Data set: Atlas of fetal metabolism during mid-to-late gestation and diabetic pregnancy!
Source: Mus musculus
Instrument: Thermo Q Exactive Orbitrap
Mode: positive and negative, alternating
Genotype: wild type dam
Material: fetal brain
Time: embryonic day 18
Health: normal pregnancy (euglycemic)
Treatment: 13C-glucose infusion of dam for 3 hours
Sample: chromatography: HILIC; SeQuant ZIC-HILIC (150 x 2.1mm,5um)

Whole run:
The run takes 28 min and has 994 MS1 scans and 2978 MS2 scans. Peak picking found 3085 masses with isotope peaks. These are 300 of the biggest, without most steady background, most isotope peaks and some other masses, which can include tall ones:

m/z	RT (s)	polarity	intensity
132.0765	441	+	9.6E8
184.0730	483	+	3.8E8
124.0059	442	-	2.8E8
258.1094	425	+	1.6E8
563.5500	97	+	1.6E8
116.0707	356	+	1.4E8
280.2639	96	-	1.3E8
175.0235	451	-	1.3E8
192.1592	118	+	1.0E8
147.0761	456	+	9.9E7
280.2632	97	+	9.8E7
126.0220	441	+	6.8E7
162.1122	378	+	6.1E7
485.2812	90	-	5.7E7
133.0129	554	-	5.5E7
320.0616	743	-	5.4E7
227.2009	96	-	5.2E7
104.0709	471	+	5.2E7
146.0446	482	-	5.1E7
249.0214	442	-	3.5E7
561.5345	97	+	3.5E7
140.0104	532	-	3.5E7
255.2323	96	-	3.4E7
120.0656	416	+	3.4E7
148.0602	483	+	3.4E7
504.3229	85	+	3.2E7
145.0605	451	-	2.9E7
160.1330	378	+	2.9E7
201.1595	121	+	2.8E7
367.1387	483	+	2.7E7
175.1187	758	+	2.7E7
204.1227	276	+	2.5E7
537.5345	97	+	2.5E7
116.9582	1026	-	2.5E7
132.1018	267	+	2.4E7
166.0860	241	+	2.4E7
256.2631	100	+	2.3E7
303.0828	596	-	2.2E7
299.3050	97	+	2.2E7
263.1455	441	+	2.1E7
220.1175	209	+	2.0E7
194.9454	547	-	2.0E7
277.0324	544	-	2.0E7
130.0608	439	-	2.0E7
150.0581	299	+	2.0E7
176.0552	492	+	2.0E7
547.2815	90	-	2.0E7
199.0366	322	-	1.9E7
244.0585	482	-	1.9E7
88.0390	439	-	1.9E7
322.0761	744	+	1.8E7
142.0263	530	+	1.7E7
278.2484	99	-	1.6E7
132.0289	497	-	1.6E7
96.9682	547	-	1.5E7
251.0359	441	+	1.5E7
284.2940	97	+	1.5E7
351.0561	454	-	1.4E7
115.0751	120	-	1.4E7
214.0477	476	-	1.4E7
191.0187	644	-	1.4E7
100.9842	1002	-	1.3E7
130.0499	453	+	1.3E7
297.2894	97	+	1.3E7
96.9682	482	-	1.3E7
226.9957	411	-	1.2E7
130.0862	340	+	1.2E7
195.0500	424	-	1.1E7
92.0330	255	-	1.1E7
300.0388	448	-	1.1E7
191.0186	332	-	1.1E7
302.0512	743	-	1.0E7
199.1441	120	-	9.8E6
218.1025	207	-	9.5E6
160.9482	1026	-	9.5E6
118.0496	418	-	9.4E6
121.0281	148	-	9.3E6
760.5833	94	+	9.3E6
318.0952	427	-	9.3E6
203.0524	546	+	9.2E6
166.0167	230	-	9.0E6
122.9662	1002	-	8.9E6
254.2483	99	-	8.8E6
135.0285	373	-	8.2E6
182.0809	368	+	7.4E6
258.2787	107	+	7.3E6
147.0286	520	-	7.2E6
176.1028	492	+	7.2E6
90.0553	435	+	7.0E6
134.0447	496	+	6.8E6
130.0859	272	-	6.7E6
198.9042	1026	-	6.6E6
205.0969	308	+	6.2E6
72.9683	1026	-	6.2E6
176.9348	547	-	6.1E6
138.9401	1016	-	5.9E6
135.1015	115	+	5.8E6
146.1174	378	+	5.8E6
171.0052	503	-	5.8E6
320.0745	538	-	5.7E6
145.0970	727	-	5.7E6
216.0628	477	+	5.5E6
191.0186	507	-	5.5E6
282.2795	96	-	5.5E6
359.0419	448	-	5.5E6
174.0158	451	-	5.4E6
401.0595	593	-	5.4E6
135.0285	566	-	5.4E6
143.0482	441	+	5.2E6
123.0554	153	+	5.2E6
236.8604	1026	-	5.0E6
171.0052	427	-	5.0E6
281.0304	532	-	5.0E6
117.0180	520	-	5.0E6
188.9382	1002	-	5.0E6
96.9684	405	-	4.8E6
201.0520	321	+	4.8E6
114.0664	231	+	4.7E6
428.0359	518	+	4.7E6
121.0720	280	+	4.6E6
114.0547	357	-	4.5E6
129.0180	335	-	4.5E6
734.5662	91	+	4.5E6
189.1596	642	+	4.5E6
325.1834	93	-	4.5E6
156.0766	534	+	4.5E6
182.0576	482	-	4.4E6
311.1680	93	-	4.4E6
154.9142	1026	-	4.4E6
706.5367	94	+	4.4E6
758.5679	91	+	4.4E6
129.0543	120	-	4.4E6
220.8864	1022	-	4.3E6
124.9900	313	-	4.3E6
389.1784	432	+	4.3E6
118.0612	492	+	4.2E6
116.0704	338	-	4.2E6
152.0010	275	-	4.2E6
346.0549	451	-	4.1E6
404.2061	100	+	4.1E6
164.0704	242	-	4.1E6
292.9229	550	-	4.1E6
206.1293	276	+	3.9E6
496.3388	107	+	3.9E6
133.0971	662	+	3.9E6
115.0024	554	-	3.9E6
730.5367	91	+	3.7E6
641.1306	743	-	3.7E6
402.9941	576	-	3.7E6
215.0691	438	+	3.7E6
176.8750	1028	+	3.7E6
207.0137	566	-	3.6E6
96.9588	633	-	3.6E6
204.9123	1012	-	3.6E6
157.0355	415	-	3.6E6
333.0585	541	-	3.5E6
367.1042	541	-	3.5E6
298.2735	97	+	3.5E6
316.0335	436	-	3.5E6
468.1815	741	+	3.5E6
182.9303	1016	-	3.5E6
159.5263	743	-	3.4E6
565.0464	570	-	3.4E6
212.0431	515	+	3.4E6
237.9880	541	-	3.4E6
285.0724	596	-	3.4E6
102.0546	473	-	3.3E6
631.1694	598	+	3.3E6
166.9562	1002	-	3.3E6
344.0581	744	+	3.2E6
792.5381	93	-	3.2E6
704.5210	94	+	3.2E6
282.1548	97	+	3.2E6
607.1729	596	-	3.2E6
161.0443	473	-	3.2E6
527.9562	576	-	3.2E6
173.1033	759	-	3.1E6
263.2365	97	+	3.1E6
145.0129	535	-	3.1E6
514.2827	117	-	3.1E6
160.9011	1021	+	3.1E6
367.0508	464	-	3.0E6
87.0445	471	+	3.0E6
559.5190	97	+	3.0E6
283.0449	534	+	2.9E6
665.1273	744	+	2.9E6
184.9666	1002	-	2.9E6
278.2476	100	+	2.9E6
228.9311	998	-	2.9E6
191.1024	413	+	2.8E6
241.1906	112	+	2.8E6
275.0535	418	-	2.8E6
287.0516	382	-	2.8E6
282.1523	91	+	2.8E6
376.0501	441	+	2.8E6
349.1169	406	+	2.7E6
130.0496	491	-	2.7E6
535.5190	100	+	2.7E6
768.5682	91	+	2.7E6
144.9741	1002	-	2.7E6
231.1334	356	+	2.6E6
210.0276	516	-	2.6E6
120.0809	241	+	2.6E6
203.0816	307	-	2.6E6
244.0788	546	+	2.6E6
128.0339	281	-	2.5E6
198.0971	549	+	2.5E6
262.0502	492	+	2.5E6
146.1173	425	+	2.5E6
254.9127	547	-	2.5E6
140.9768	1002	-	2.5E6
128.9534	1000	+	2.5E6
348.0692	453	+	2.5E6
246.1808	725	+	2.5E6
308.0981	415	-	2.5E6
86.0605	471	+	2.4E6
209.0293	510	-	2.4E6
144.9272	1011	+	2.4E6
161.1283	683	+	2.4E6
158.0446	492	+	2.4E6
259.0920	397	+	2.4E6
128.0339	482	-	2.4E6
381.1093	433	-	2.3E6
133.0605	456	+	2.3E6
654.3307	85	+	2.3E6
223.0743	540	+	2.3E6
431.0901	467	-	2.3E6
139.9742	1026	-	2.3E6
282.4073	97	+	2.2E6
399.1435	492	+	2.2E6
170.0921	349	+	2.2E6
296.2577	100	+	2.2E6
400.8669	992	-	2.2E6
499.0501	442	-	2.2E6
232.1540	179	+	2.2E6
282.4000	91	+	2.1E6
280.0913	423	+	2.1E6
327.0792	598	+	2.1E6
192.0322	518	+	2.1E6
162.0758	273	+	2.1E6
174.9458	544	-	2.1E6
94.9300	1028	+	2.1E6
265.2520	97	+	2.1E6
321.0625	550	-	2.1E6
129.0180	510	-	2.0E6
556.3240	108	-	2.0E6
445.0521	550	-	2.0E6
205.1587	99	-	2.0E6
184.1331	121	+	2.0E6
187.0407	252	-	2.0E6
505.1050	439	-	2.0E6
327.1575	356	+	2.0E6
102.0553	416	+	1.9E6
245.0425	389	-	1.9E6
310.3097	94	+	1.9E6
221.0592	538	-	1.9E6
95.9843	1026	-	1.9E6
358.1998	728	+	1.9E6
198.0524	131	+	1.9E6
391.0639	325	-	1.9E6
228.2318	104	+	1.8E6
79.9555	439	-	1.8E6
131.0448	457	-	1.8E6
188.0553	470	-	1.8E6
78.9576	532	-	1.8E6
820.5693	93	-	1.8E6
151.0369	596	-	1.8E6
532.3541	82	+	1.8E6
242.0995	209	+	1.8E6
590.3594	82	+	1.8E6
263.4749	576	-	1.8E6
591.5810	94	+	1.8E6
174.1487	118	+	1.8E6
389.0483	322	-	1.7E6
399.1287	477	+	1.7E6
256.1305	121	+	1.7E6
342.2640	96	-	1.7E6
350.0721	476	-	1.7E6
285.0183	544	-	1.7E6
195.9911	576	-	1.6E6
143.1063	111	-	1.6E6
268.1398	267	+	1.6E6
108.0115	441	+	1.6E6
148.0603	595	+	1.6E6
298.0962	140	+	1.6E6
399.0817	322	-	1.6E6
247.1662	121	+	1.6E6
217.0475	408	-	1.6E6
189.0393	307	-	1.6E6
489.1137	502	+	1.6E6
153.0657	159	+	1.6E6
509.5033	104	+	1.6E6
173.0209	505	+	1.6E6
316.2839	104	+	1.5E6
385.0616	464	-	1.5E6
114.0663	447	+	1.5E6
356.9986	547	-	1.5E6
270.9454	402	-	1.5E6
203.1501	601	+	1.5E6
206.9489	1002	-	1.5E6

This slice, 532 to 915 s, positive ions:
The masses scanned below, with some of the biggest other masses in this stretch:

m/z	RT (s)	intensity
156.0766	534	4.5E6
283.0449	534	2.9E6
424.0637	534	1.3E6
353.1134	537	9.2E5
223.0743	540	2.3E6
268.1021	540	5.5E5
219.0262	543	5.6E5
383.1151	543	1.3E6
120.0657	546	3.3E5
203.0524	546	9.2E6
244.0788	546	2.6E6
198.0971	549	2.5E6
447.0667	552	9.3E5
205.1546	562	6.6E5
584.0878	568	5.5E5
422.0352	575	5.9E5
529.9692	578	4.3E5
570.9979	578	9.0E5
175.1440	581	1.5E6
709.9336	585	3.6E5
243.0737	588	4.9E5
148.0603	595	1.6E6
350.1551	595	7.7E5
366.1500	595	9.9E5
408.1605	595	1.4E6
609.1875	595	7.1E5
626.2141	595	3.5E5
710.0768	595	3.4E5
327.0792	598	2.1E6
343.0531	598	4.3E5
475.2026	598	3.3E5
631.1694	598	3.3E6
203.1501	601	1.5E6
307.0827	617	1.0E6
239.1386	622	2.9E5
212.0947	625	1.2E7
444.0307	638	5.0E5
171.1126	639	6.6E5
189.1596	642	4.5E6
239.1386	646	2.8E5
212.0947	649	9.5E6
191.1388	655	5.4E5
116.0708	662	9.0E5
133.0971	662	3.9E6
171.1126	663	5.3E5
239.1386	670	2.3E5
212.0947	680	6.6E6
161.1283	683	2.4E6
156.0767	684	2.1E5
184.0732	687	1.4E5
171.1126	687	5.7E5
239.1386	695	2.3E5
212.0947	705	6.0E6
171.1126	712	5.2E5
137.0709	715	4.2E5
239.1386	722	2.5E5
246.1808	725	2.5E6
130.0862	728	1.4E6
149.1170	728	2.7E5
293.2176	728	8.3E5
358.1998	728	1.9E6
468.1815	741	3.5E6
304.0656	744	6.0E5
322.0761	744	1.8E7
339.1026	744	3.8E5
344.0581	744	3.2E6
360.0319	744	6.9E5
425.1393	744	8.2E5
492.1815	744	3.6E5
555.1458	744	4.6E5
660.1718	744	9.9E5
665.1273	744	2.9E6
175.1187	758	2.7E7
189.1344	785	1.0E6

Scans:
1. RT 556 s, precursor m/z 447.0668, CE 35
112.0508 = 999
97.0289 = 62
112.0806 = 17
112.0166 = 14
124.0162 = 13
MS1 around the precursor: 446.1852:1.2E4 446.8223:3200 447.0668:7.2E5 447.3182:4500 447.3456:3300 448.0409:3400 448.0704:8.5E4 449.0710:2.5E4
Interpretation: Ion formula C11H21N4O11P2+; adduct and structure open. Class: Pyrimidine nucleotides.
Assigned peaks:
- m/z 112.0508 C4H6N3O+
- m/z 97.0289 C5H5O2+

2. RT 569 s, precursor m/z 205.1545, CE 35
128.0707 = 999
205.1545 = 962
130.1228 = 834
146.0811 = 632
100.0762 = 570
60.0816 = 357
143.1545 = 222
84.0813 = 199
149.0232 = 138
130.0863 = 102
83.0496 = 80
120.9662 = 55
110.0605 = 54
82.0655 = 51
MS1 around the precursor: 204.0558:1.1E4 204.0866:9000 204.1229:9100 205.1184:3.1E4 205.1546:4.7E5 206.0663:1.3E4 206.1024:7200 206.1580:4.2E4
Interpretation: Ion formula C9H21N2O3+; adduct and structure open. Class: Carboxylic acids and derivatives.
Assigned peaks:
- m/z 205.1545 C9H21N2O3+ precursor
- m/z 146.0811 C6H12NO3+ (C3H9N lost)
- m/z 143.1545 C8H19N2+ (CH2O3 lost)
- m/z 130.1228 C7H16NO+ (C2H5NO2 lost)
- m/z 130.0863 C6H12NO2+ (C3H9NO lost)
- m/z 128.0707 C6H10NO2+
- m/z 110.0605 C6H8NO+
- m/z 100.0762 C5H10NO+
- m/z 84.0813 C5H10N+
- m/z 83.0496 C5H7O+
- m/z 82.0655 C5H8N+
- m/z 60.0816 C3H10N+
Possible structures for C9H20N2O3 [M+H]+ (probability):
- 0.38 3-Hydroxy-N6,N6,N6-trimethyl-lysine, C[N+](C)(C)CCCC(O)C(N)C(=O)[O-]
- 0.62 other

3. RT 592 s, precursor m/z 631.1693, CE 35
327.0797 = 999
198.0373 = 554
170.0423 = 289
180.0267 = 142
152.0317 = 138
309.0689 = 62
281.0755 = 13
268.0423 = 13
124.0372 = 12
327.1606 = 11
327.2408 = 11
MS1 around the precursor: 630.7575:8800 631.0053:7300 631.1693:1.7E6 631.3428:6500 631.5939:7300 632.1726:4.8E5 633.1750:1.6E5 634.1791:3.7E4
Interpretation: Ion formula C22H32N4NaO16+; adduct and structure open.
Assigned peaks:
- m/z 198.0373 C6H9NNaO5+
- m/z 180.0267 C6H7NNaO4+
- m/z 170.0423 C5H9NNaO4+
- m/z 152.0317 C5H7NNaO3+

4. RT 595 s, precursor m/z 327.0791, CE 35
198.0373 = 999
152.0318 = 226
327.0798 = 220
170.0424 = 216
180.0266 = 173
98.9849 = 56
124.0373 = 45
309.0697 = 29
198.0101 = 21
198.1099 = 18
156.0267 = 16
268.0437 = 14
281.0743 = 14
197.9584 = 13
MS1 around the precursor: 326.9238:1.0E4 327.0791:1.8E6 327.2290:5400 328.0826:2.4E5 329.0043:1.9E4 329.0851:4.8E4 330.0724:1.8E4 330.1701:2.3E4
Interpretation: Comes out with scan 3, whose fragments include this mass, so it may be a piece formed before the scan. From this scan alone: Ion formula C11H16N2NaO8+; adduct and structure open. Class: Carboxylic acids and derivatives.
Assigned peaks:
- m/z 327.0798 C11H16N2NaO8+ precursor
- m/z 198.0373 C6H9NNaO5+
- m/z 180.0266 C6H7NNaO4+
- m/z 170.0424 C5H9NNaO4+
- m/z 152.0318 C5H7NNaO3+
- m/z 124.0373 C4H7NNaO2+

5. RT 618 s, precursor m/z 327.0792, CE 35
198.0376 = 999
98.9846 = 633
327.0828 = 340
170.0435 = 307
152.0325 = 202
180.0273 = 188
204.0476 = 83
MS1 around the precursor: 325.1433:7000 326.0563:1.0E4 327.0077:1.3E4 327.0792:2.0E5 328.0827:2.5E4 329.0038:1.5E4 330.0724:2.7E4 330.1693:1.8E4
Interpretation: This mass peaks at the same time as that of scan 3, which has this ion among its fragments, so it may be a piece broken off in the ion source. Going by this scan only: C11H16N2NaO8+; most likely C11H16N2O8 as [M+Na]+. No structure assigned.
Assigned peaks:
- m/z 327.0828 C11H16N2NaO8+ precursor
- m/z 204.0476 C5H11NNaO6+
- m/z 198.0376 C6H9NNaO5+
- m/z 180.0273 C6H7NNaO4+
- m/z 170.0435 C5H9NNaO4+
- m/z 152.0325 C5H7NNaO3+
Possible structures for C11H16N2O8 [M+Na]+ (probability):
- 0.10 spaglumic acid, CC(=O)NC(CC(=O)O)C(=O)NC(CCC(=O)O)C(=O)O
- 0.06 CC(=O)NC(CC(=O)NC(CCC(=O)O)C(=O)O)C(=O)O
- 0.05 O=CNC(CCC(=O)O)C(=O)NC(CCC(=O)O)C(=O)O (in silico)
- 0.79 other

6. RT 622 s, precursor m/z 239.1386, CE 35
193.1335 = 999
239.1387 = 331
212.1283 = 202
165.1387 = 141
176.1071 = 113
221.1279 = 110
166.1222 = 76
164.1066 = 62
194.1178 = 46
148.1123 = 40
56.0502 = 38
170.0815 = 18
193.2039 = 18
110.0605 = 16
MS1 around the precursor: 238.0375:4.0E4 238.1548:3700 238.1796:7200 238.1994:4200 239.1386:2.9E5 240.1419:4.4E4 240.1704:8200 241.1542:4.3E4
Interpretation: Ion formula C12H19N2O3+; adduct and structure open. Class: Carboxylic acids and derivatives.
Assigned peaks:
- m/z 239.1387 C12H19N2O3+ precursor
- m/z 221.1279 C12H17N2O2+ (H2O lost)
- m/z 212.1283 C11H18NO3+ (HCN lost)
- m/z 194.1178 C11H16NO2+ (CH3NO lost)
- m/z 193.1335 C11H17N2O+ (CH2O2 lost)
- m/z 176.1071 C11H14NO+ (CH5NO2 lost)
- m/z 166.1222 C10H16NO+ (C2H3NO2 lost)
- m/z 165.1387 C10H17N2+ (C2H2O3 lost)
- m/z 164.1066 C10H14NO+ (C2H5NO2 lost)
- m/z 148.1123 C10H14N+ (C2H5NO3 lost)
Possible structures for C12H18N2O3 [M+H]+ (probability):
- 0.04 O=C(O)C1C2CNCC(C2)C2CCCC(=O)N21
- 0.04 2-amino-6-(2-formyl-5-methylpyrrol-1-yl)hexanoic acid, Cc1ccc(C=O)n1CCCCC(N)C(=O)O (in silico)
- 0.03 O=C(O)C1CC2(CN1)CC1(CCCC1)NC2=O
- 0.89 other

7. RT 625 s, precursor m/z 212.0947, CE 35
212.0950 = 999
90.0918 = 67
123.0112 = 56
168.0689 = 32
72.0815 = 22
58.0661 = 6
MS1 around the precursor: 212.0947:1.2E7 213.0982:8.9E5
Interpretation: Ion formula C7H18NO4S+; adduct and structure open. Class: Organic sulfonic acids and derivatives.
Assigned peaks:
- m/z 212.0950 C7H18NO4S+ precursor
- m/z 168.0689 C5H14NO3S+ (C2H4O lost)
- m/z 123.0112 C3H7O3S+ (C4H11NO lost)
- m/z 90.0918 C4H12NO+
- m/z 72.0815 C4H10N+
- m/z 58.0661 C3H8N+

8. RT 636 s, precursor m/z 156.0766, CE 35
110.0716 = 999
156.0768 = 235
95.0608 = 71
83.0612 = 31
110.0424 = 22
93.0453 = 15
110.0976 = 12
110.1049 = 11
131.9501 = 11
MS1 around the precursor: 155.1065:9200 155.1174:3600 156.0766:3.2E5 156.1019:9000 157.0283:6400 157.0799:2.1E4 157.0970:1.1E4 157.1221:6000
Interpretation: [M+H]+ of C6H9N3O2: histidine, NC(Cc1c[nH]cn1)C(=O)O. Class: Carboxylic acids and derivatives.
Assigned peaks:
- m/z 156.0768 C6H10N3O2+ precursor
- m/z 110.0716 C5H8N3+ histidine immonium
- m/z 95.0608 C5H7N2+ (CH3NO2 lost)
Possible structures for C6H9N3O2 [M+H]+ (probability):
- 0.90 histidine, NC(Cc1c[nH]cn1)C(=O)O
- 0.10 other

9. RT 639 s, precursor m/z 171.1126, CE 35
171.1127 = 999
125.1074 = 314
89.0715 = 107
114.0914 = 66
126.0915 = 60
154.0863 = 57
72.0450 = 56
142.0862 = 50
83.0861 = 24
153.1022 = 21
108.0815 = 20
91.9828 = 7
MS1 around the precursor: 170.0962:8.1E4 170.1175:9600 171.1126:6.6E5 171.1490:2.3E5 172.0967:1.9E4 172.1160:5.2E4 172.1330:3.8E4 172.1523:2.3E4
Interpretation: Ion formula C8H15N2O2+; adduct and structure open.
Assigned peaks:
- m/z 171.1127 C8H15N2O2+ precursor
- m/z 154.0863 C8H12NO2+ (NH3 lost)
- m/z 153.1022 C8H13N2O+ (H2O lost)
- m/z 142.0862 C7H12NO2+ (CH3N lost)
- m/z 126.0915 C7H12NO+ (CH3NO lost)
- m/z 125.1074 C7H13N2+ (CH2O2 lost)
- m/z 114.0914 C6H12NO+ (C2H3NO lost)
- m/z 108.0815 C7H10N+ (CH5NO2 lost)
- m/z 89.0715 C3H9N2O+ (C5H6O lost)
- m/z 83.0861 C6H11+ (C2H4N2O2 lost)
- m/z 72.0450 C3H6NO+ (C5H9NO lost)
Possible structures for C8H14N2O2 [M+H]+ (probability):
- 0.10 1,5-diazecane-2,6-dione, O=C1CCCCNC(=O)CCN1
- 0.90 other

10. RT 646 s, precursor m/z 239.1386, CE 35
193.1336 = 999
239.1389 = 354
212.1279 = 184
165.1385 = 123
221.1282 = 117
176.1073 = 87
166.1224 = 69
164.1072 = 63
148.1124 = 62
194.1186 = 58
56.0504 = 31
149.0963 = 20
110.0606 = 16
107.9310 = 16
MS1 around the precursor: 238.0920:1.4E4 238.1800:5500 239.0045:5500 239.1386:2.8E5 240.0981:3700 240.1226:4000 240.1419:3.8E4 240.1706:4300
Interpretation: Ion formula C12H19N2O3+; adduct and structure open. Class: Carboxylic acids and derivatives.
Assigned peaks:
- m/z 239.1389 C12H19N2O3+ precursor
- m/z 221.1282 C12H17N2O2+ (H2O lost)
- m/z 212.1279 C11H18NO3+ (HCN lost)
- m/z 194.1186 C11H16NO2+ (CH3NO lost)
- m/z 193.1336 C11H17N2O+ (CH2O2 lost)
- m/z 176.1073 C11H14NO+ (CH5NO2 lost)
- m/z 166.1224 C10H16NO+ (C2H3NO2 lost)
- m/z 165.1385 C10H17N2+ (C2H2O3 lost)
- m/z 164.1072 C10H14NO+ (C2H5NO2 lost)
- m/z 148.1124 C10H14N+ (C2H5NO3 lost)
Possible structures for C12H18N2O3 [M+H]+ (probability):
- 0.04 O=C(O)C1C2CNCC(C2)C2CCCC(=O)N21
- 0.04 2-amino-6-(2-formyl-5-methylpyrrol-1-yl)hexanoic acid, Cc1ccc(C=O)n1CCCCC(N)C(=O)O (in silico)
- 0.03 O=C(O)C1CC2(CN1)CC1(CCCC1)NC2=O
- 0.89 other

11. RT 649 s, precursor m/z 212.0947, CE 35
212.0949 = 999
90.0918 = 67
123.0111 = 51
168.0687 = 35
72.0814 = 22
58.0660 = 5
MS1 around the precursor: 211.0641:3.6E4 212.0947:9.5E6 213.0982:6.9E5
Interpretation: Ion formula C7H18NO4S+; adduct and structure open. Class: Organic sulfonic acids and derivatives.
Assigned peaks:
- m/z 212.0949 C7H18NO4S+ precursor
- m/z 168.0687 C5H14NO3S+ (C2H4O lost)
- m/z 123.0111 C3H7O3S+ (C4H11NO lost)
- m/z 90.0918 C4H12NO+
- m/z 72.0814 C4H10N+
- m/z 58.0660 C3H8N+

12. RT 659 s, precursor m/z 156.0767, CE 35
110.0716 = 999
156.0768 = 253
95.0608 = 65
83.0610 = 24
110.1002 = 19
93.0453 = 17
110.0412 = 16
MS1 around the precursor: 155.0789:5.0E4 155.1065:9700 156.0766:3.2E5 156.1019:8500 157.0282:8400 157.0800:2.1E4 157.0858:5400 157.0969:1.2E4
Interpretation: [M+H]+ of C6H9N3O2: histidine, NC(Cc1c[nH]cn1)C(=O)O. Class: Carboxylic acids and derivatives.
Assigned peaks:
- m/z 156.0768 C6H10N3O2+ precursor
- m/z 110.0716 C5H8N3+ histidine immonium
- m/z 95.0608 C5H7N2+ (CH3NO2 lost)
Possible structures for C6H9N3O2 [M+H]+ (probability):
- 0.90 histidine, NC(Cc1c[nH]cn1)C(=O)O
- 0.10 other

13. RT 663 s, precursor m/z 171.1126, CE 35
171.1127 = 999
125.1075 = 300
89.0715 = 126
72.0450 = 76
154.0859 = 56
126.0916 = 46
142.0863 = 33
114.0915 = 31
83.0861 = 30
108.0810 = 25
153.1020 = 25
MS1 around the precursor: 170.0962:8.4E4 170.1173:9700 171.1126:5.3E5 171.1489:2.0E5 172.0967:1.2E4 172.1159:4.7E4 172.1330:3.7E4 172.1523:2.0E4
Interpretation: Ion formula C8H15N2O2+; adduct and structure open.
Assigned peaks:
- m/z 171.1127 C8H15N2O2+ precursor
- m/z 154.0859 C8H12NO2+ (NH3 lost)
- m/z 153.1020 C8H13N2O+ (H2O lost)
- m/z 142.0863 C7H12NO2+ (CH3N lost)
- m/z 126.0916 C7H12NO+ (CH3NO lost)
- m/z 125.1075 C7H13N2+ (CH2O2 lost)
- m/z 114.0915 C6H12NO+ (C2H3NO lost)
- m/z 108.0810 C7H10N+ (CH5NO2 lost)
- m/z 89.0715 C3H9N2O+ (C5H6O lost)
- m/z 83.0861 C6H11+ (C2H4N2O2 lost)
- m/z 72.0450 C3H6NO+ (C5H9NO lost)
Possible structures for C8H14N2O2 [M+H]+ (probability):
- 0.10 1,5-diazecane-2,6-dione, O=C1CCCCNC(=O)CCN1
- 0.90 other

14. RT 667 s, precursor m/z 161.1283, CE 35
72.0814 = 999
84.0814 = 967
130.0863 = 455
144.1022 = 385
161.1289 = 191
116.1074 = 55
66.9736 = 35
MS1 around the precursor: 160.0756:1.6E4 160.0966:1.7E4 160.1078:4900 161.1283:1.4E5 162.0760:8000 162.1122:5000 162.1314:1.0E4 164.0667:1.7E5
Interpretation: Ion formula C7H17N2O2+; adduct and structure open.
Assigned peaks:
- m/z 161.1289 C7H17N2O2+ precursor
- m/z 144.1022 C7H14NO2+ (NH3 lost)
- m/z 130.0863 C6H12NO2+ (CH5N lost)
- m/z 116.1074 C6H14NO+ (CH3NO lost)
- m/z 84.0814 C5H10N+ (C2H7NO2 lost)
- m/z 72.0814 C4H10N+ (C3H7NO2 lost)

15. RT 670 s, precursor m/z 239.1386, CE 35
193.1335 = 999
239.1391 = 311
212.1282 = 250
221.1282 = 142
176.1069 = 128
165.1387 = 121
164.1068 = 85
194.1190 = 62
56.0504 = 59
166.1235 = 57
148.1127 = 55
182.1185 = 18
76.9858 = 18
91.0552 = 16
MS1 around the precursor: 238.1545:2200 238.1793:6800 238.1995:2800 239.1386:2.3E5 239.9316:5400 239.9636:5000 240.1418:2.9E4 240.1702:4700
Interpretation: Ion formula C12H19N2O3+; adduct and structure open. Class: Carboxylic acids and derivatives.
Assigned peaks:
- m/z 239.1391 C12H19N2O3+ precursor
- m/z 221.1282 C12H17N2O2+ (H2O lost)
- m/z 212.1282 C11H18NO3+ (HCN lost)
- m/z 193.1335 C11H17N2O+ (CH2O2 lost)
- m/z 176.1069 C11H14NO+ (CH5NO2 lost)
- m/z 166.1235 C10H16NO+ (C2H3NO2 lost)
- m/z 165.1387 C10H17N2+ (C2H2O3 lost)
- m/z 164.1068 C10H14NO+ (C2H5NO2 lost)
- m/z 148.1127 C10H14N+ (C2H5NO3 lost)
- m/z 56.0504 C3H6N+
Possible structures for C12H18N2O3 [M+H]+ (probability):
- 0.04 O=C(O)C1C2CNCC(C2)C2CCCC(=O)N21
- 0.04 2-amino-6-(2-formyl-5-methylpyrrol-1-yl)hexanoic acid, Cc1ccc(C=O)n1CCCCC(N)C(=O)O (in silico)
- 0.03 O=C(O)C1CC2(CN1)CC1(CCCC1)NC2=O
- 0.89 other

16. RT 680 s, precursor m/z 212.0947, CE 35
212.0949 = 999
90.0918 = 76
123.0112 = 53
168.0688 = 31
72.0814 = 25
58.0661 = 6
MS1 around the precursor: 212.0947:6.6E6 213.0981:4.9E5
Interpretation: Ion formula C7H18NO4S+; adduct and structure open. Class: Organic sulfonic acids and derivatives.
Assigned peaks:
- m/z 212.0949 C7H18NO4S+ precursor
- m/z 168.0688 C5H14NO3S+ (C2H4O lost)
- m/z 123.0112 C3H7O3S+ (C4H11NO lost)
- m/z 90.0918 C4H12NO+
- m/z 72.0814 C4H10N+
- m/z 58.0661 C3H8N+

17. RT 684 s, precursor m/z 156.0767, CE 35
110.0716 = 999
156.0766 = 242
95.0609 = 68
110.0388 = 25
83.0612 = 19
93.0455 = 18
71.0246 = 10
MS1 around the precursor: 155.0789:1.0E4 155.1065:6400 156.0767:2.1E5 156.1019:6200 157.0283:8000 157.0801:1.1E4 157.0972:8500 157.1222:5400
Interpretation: [M+H]+ of C6H9N3O2: histidine, NC(Cc1c[nH]cn1)C(=O)O. Class: Carboxylic acids and derivatives.
Assigned peaks:
- m/z 156.0766 C6H10N3O2+ precursor
- m/z 110.0716 C5H8N3+ histidine immonium
- m/z 95.0609 C5H7N2+ (CH3NO2 lost)
Possible structures for C6H9N3O2 [M+H]+ (probability):
- 0.90 histidine, NC(Cc1c[nH]cn1)C(=O)O
- 0.10 other

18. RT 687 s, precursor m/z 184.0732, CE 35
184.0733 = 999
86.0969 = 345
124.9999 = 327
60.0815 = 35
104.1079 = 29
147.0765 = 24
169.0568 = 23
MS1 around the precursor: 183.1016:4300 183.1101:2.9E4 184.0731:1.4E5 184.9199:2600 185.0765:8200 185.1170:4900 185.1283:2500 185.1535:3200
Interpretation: [M]+ of C5H15NO4P: Phosphocholine, C[N+](C)(C)CCOP(=O)([O-])O.
Assigned peaks:
- m/z 184.0733 C5H15NO4P+ precursor
- m/z 124.9999 C2H6O4P+ (C3H9N lost)
- m/z 104.1079 C5H14NO+ choline
- m/z 86.0969 C5H12N+ (H3PO4 lost)
- m/z 60.0815 C3H10N+ protonated trimethylamine
Possible structures for C5H14NO4P [M]+ (probability):
- 0.96 Phosphocholine, C[N+](C)(C)CCOP(=O)([O-])O
- 0.04 other

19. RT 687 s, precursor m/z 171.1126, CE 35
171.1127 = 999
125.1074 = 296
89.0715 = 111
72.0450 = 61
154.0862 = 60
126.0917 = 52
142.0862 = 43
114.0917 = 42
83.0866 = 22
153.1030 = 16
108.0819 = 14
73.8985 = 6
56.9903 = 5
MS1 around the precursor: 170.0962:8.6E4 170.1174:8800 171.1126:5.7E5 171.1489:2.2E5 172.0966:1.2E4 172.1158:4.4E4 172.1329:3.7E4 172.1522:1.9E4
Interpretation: Ion formula C8H15N2O2+; adduct and structure open.
Assigned peaks:
- m/z 171.1127 C8H15N2O2+ precursor
- m/z 154.0862 C8H12NO2+ (NH3 lost)
- m/z 153.1030 C8H13N2O+ (H2O lost)
- m/z 142.0862 C7H12NO2+ (CH3N lost)
- m/z 126.0917 C7H12NO+ (CH3NO lost)
- m/z 125.1074 C7H13N2+ (CH2O2 lost)
- m/z 114.0917 C6H12NO+ (C2H3NO lost)
- m/z 89.0715 C3H9N2O+ (C5H6O lost)
- m/z 72.0450 C3H6NO+ (C5H9NO lost)
Possible structures for C8H14N2O2 [M+H]+ (probability):
- 0.10 1,5-diazecane-2,6-dione, O=C1CCCCNC(=O)CCN1
- 0.90 other

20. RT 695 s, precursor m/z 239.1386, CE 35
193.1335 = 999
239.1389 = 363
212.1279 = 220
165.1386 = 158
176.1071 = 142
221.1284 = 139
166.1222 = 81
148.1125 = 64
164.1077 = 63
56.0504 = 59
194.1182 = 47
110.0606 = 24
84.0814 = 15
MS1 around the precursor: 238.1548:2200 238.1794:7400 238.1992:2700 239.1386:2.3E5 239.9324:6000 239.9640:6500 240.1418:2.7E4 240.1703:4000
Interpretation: Ion formula C12H19N2O3+; adduct and structure open. Class: Carboxylic acids and derivatives.
Assigned peaks:
- m/z 239.1389 C12H19N2O3+ precursor
- m/z 221.1284 C12H17N2O2+ (H2O lost)
- m/z 212.1279 C11H18NO3+ (HCN lost)
- m/z 194.1182 C11H16NO2+ (CH3NO lost)
- m/z 193.1335 C11H17N2O+ (CH2O2 lost)
- m/z 176.1071 C11H14NO+ (CH5NO2 lost)
- m/z 166.1222 C10H16NO+ (C2H3NO2 lost)
- m/z 165.1386 C10H17N2+ (C2H2O3 lost)
- m/z 164.1077 C10H14NO+ (C2H5NO2 lost)
- m/z 148.1125 C10H14N+ (C2H5NO3 lost)
- m/z 56.0504 C3H6N+
Possible structures for C12H18N2O3 [M+H]+ (probability):
- 0.04 O=C(O)C1C2CNCC(C2)C2CCCC(=O)N21
- 0.04 2-amino-6-(2-formyl-5-methylpyrrol-1-yl)hexanoic acid, Cc1ccc(C=O)n1CCCCC(N)C(=O)O (in silico)
- 0.03 O=C(O)C1CC2(CN1)CC1(CCCC1)NC2=O
- 0.89 other

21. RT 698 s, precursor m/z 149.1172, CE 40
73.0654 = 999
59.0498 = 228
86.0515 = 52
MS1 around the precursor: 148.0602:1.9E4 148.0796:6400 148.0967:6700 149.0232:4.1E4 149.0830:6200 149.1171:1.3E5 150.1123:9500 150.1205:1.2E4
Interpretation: Ion formula C7H17O3+; adduct and structure open. Class: Organooxygen compounds.
Assigned peaks:
- m/z 73.0654 C4H9O+ (C3H8O2 lost)
- m/z 59.0498 C3H7O+ (C4H10O2 lost)

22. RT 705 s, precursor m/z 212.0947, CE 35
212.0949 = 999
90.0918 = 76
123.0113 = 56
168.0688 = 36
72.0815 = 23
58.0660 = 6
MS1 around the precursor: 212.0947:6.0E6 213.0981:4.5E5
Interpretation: Ion formula C7H18NO4S+; adduct and structure open. Class: Organic sulfonic acids and derivatives.
Assigned peaks:
- m/z 212.0949 C7H18NO4S+ precursor
- m/z 168.0688 C5H14NO3S+ (C2H4O lost)
- m/z 123.0113 C3H7O3S+ (C4H11NO lost)
- m/z 90.0918 C4H12NO+
- m/z 72.0815 C4H10N+
- m/z 58.0660 C3H8N+

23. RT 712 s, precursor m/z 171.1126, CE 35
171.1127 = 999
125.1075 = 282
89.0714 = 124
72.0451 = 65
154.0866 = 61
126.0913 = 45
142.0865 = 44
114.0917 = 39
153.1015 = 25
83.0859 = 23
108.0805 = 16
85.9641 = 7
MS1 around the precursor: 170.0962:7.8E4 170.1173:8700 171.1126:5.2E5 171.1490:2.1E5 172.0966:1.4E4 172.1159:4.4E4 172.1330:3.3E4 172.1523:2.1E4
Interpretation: Ion formula C8H15N2O2+; adduct and structure open.
Assigned peaks:
- m/z 171.1127 C8H15N2O2+ precursor
- m/z 154.0866 C8H12NO2+ (NH3 lost)
- m/z 153.1015 C8H13N2O+ (H2O lost)
- m/z 142.0865 C7H12NO2+ (CH3N lost)
- m/z 126.0913 C7H12NO+ (CH3NO lost)
- m/z 125.1075 C7H13N2+ (CH2O2 lost)
- m/z 114.0917 C6H12NO+ (C2H3NO lost)
- m/z 108.0805 C7H10N+ (CH5NO2 lost)
- m/z 89.0714 C3H9N2O+ (C5H6O lost)
- m/z 83.0859 C6H11+ (C2H4N2O2 lost)
- m/z 72.0451 C3H6NO+ (C5H9NO lost)
Possible structures for C8H14N2O2 [M+H]+ (probability):
- 0.10 1,5-diazecane-2,6-dione, O=C1CCCCNC(=O)CCN1
- 0.90 other

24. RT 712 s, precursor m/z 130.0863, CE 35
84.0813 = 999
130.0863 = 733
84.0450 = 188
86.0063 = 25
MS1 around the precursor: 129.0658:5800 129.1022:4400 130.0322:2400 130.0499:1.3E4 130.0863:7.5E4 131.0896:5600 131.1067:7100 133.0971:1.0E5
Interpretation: C6H12NO2+; most likely C6H11NO2 as [M+H]+. No structure assigned.
Assigned peaks:
- m/z 130.0863 C6H12NO2+ precursor
- m/z 84.0813 C5H10N+ (CH2O2 lost)
- m/z 84.0450 C4H6NO+ (C2H6O lost)
Possible structures for C6H11NO2 [M+H]+ (probability):
- 0.10 Pipecolic acid, O=C(O)C1CCCCN1
- 0.04 N-Methyl-L-proline, CN1CCCC1C(=O)O
- 0.86 other

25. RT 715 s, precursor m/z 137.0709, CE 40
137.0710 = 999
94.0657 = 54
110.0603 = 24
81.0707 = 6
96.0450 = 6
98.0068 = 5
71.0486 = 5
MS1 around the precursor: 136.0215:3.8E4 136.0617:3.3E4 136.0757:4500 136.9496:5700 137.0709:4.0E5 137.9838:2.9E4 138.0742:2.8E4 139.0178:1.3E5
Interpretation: Ion formula C7H9N2O+; adduct and structure open. Class: Pyridines and derivatives.
Assigned peaks:
- m/z 137.0710 C7H9N2O+ precursor
- m/z 110.0603 C6H8NO+ (HCN lost)
- m/z 96.0450 C5H6NO+ (C2H3N lost)
- m/z 94.0657 C6H8N+ (HNCO lost)
- m/z 81.0707 C6H9+ (CN2O lost)
- m/z 71.0486 C4H7O+ (C3H2N2 lost)

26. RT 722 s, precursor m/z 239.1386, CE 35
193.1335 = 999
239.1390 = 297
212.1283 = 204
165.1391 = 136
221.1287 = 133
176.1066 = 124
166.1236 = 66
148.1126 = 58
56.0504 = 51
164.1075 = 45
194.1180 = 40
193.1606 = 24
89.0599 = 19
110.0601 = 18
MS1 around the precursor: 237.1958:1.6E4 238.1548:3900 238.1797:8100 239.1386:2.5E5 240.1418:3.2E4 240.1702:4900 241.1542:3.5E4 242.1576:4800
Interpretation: Ion formula C12H19N2O3+; adduct and structure open. Class: Carboxylic acids and derivatives.
Assigned peaks:
- m/z 239.1390 C12H19N2O3+ precursor
- m/z 221.1287 C12H17N2O2+ (H2O lost)
- m/z 212.1283 C11H18NO3+ (HCN lost)
- m/z 193.1335 C11H17N2O+ (CH2O2 lost)
- m/z 176.1066 C11H14NO+ (CH5NO2 lost)
- m/z 166.1236 C10H16NO+ (C2H3NO2 lost)
- m/z 165.1391 C10H17N2+ (C2H2O3 lost)
- m/z 164.1075 C10H14NO+ (C2H5NO2 lost)
- m/z 148.1126 C10H14N+ (C2H5NO3 lost)
- m/z 56.0504 C3H6N+
Possible structures for C12H18N2O3 [M+H]+ (probability):
- 0.04 O=C(O)C1C2CNCC(C2)C2CCCC(=O)N21
- 0.04 2-amino-6-(2-formyl-5-methylpyrrol-1-yl)hexanoic acid, Cc1ccc(C=O)n1CCCCC(N)C(=O)O (in silico)
- 0.03 O=C(O)C1CC2(CN1)CC1(CCCC1)NC2=O
- 0.89 other

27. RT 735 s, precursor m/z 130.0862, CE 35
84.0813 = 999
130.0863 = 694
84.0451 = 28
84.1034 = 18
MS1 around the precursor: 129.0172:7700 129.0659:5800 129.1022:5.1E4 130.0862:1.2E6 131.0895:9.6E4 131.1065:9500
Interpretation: Ion formula C6H12NO2+; adduct and structure open.
Assigned peaks:
- m/z 130.0863 C6H12NO2+ precursor
- m/z 84.0813 C5H10N+ (CH2O2 lost)

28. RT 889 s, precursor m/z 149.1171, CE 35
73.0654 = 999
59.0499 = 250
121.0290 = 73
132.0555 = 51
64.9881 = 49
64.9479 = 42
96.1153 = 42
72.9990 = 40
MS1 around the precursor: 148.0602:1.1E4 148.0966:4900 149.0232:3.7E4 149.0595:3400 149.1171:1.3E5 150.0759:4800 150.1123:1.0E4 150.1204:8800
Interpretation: C7H17O3+; most likely C7H16O3 as [M+H]+. No structure assigned. Class: Organooxygen compounds.
Assigned peaks:
- m/z 73.0654 C4H9O+ (C3H8O2 lost)
- m/z 59.0499 C3H7O+ (C4H10O2 lost)
Possible structures for C7H16O3 [M+H]+ (probability):
- 0.21 1-(1-methoxypropan-2-yloxy)propan-2-ol, COCC(C)OCC(C)O
- 0.03 2-(2-methoxypropoxy)propan-1-ol, COC(C)COC(C)CO
- 0.76 other

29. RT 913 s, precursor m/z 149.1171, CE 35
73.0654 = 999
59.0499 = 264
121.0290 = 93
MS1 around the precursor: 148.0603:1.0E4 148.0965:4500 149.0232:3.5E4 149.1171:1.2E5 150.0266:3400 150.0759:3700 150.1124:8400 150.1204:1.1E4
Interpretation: C7H17O3+; most likely C7H16O3 as [M+H]+. No structure assigned. Class: Organooxygen compounds.
Assigned peaks:
- m/z 73.0654 C4H9O+ (C3H8O2 lost)
- m/z 59.0499 C3H7O+ (C4H10O2 lost)
Possible structures for C7H16O3 [M+H]+ (probability):
- 0.21 1-(1-methoxypropan-2-yloxy)propan-2-ol, COCC(C)OCC(C)O
- 0.03 2-(2-methoxypropoxy)propan-1-ol, COC(C)COC(C)CO
- 0.76 other

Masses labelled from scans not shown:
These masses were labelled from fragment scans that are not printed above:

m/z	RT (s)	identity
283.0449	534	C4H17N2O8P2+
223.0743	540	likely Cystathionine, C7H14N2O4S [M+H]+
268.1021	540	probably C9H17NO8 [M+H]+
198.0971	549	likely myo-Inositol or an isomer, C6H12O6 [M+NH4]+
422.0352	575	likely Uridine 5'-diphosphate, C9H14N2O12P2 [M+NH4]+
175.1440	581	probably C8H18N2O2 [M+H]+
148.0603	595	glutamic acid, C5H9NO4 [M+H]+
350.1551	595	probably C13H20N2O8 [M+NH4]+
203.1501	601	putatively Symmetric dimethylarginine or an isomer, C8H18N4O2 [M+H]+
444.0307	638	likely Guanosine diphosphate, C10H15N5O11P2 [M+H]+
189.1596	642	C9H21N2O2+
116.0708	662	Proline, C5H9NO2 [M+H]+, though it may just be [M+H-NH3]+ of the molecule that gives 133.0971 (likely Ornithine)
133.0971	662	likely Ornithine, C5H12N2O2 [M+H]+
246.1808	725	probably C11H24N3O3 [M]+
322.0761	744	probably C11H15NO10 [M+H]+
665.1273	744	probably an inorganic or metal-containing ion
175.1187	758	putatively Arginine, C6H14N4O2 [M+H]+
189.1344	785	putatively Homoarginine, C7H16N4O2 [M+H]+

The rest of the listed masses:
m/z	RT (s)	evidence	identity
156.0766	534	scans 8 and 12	histidine, C6H9N3O2 [M+H]+
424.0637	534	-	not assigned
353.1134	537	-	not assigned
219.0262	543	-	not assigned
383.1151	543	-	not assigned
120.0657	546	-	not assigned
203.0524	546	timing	probably [M+Na]+ of the molecule that gives 198.0971 (likely myo-Inositol or an isomer)
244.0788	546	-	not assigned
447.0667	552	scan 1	C11H21N4O11P2+
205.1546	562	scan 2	C9H21N2O3+
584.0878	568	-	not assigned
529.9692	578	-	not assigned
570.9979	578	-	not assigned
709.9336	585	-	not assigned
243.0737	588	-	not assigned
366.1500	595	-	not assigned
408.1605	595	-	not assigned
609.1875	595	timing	probably [2M+H]+ of the molecule that gives 327.0792 (C11H16N2O8)
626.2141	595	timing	probably [2M+NH4]+ of the molecule that gives 327.0792 (C11H16N2O8)
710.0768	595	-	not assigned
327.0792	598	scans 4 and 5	probably C11H16N2O8 [M+Na]+
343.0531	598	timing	probably [M+K]+ of the molecule that gives 327.0792 (C11H16N2O8)
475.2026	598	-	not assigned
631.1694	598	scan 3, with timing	probably [2M+Na]+ of the molecule that gives 327.0792 (C11H16N2O8)
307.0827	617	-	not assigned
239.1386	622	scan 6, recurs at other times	C12H19N2O3+ (perhaps background, or a peak's tail)
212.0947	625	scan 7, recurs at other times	C7H18NO4S+ (perhaps background, or a peak's tail)
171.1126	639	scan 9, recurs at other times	C8H15N2O2+ (perhaps background, or a peak's tail)
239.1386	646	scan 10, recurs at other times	C12H19N2O3+ (perhaps background, or a peak's tail)
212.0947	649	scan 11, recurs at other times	C7H18NO4S+ (perhaps background, or a peak's tail)
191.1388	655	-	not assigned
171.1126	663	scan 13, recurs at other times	C8H15N2O2+ (perhaps background, or a peak's tail)
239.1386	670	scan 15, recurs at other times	C12H19N2O3+ (perhaps background, or a peak's tail)
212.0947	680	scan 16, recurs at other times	C7H18NO4S+ (perhaps background, or a peak's tail)
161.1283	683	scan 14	C7H17N2O2+
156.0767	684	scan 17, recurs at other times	histidine, C6H9N3O2 [M+H]+ (perhaps background, or a peak's tail)
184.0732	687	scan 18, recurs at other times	Phosphocholine, C5H15NO4P [M]+ (perhaps background, or a peak's tail)
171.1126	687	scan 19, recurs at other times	C8H15N2O2+ (perhaps background, or a peak's tail)
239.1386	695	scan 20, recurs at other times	C12H19N2O3+ (perhaps background, or a peak's tail)
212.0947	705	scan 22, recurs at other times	C7H18NO4S+ (perhaps background, or a peak's tail)
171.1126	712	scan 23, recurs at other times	C8H15N2O2+ (perhaps background, or a peak's tail)
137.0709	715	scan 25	C7H9N2O+
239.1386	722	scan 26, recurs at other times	C12H19N2O3+ (perhaps background, or a peak's tail)
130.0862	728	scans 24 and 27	probably C6H11NO2 [M+H]+
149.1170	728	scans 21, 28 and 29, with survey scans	probably an isotope peak of 147.1126, and not the ion that its scan alone suggests
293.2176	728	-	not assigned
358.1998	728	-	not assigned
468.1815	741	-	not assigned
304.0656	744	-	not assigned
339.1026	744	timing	probably [M+NH4]+ of the molecule that gives 322.0761 (C11H15NO10)
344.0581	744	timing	probably [M+Na]+ of the molecule that gives 322.0761 (C11H15NO10)
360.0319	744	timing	probably [M+K]+ of the molecule that gives 322.0761 (C11H15NO10)
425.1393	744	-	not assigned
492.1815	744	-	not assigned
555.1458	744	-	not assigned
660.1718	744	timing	probably [2M+NH4]+ of the molecule that gives 322.0761 (C11H15NO10)

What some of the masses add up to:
- At 549 s, 2 masses probably come from one molecule, likely myo-Inositol or an isomer (C6H12O6): 198.0971 [M+NH4]+ and 203.0524 [M+Na]+.
- At 598 s, 5 masses probably come from one molecule, C11H16N2O8: 327.0792 [M+Na]+, 343.0531 [M+K]+, 609.1875 [2M+H]+, 631.1694 [2M+Na]+ and 626.2141 [2M+NH4]+.
- At 744 s, 5 masses probably come from one molecule, C11H15NO10: 322.0761 [M+H]+, 344.0581 [M+Na]+, 339.1026 [M+NH4]+, 360.0319 [M+K]+ and 660.1718 [2M+NH4]+.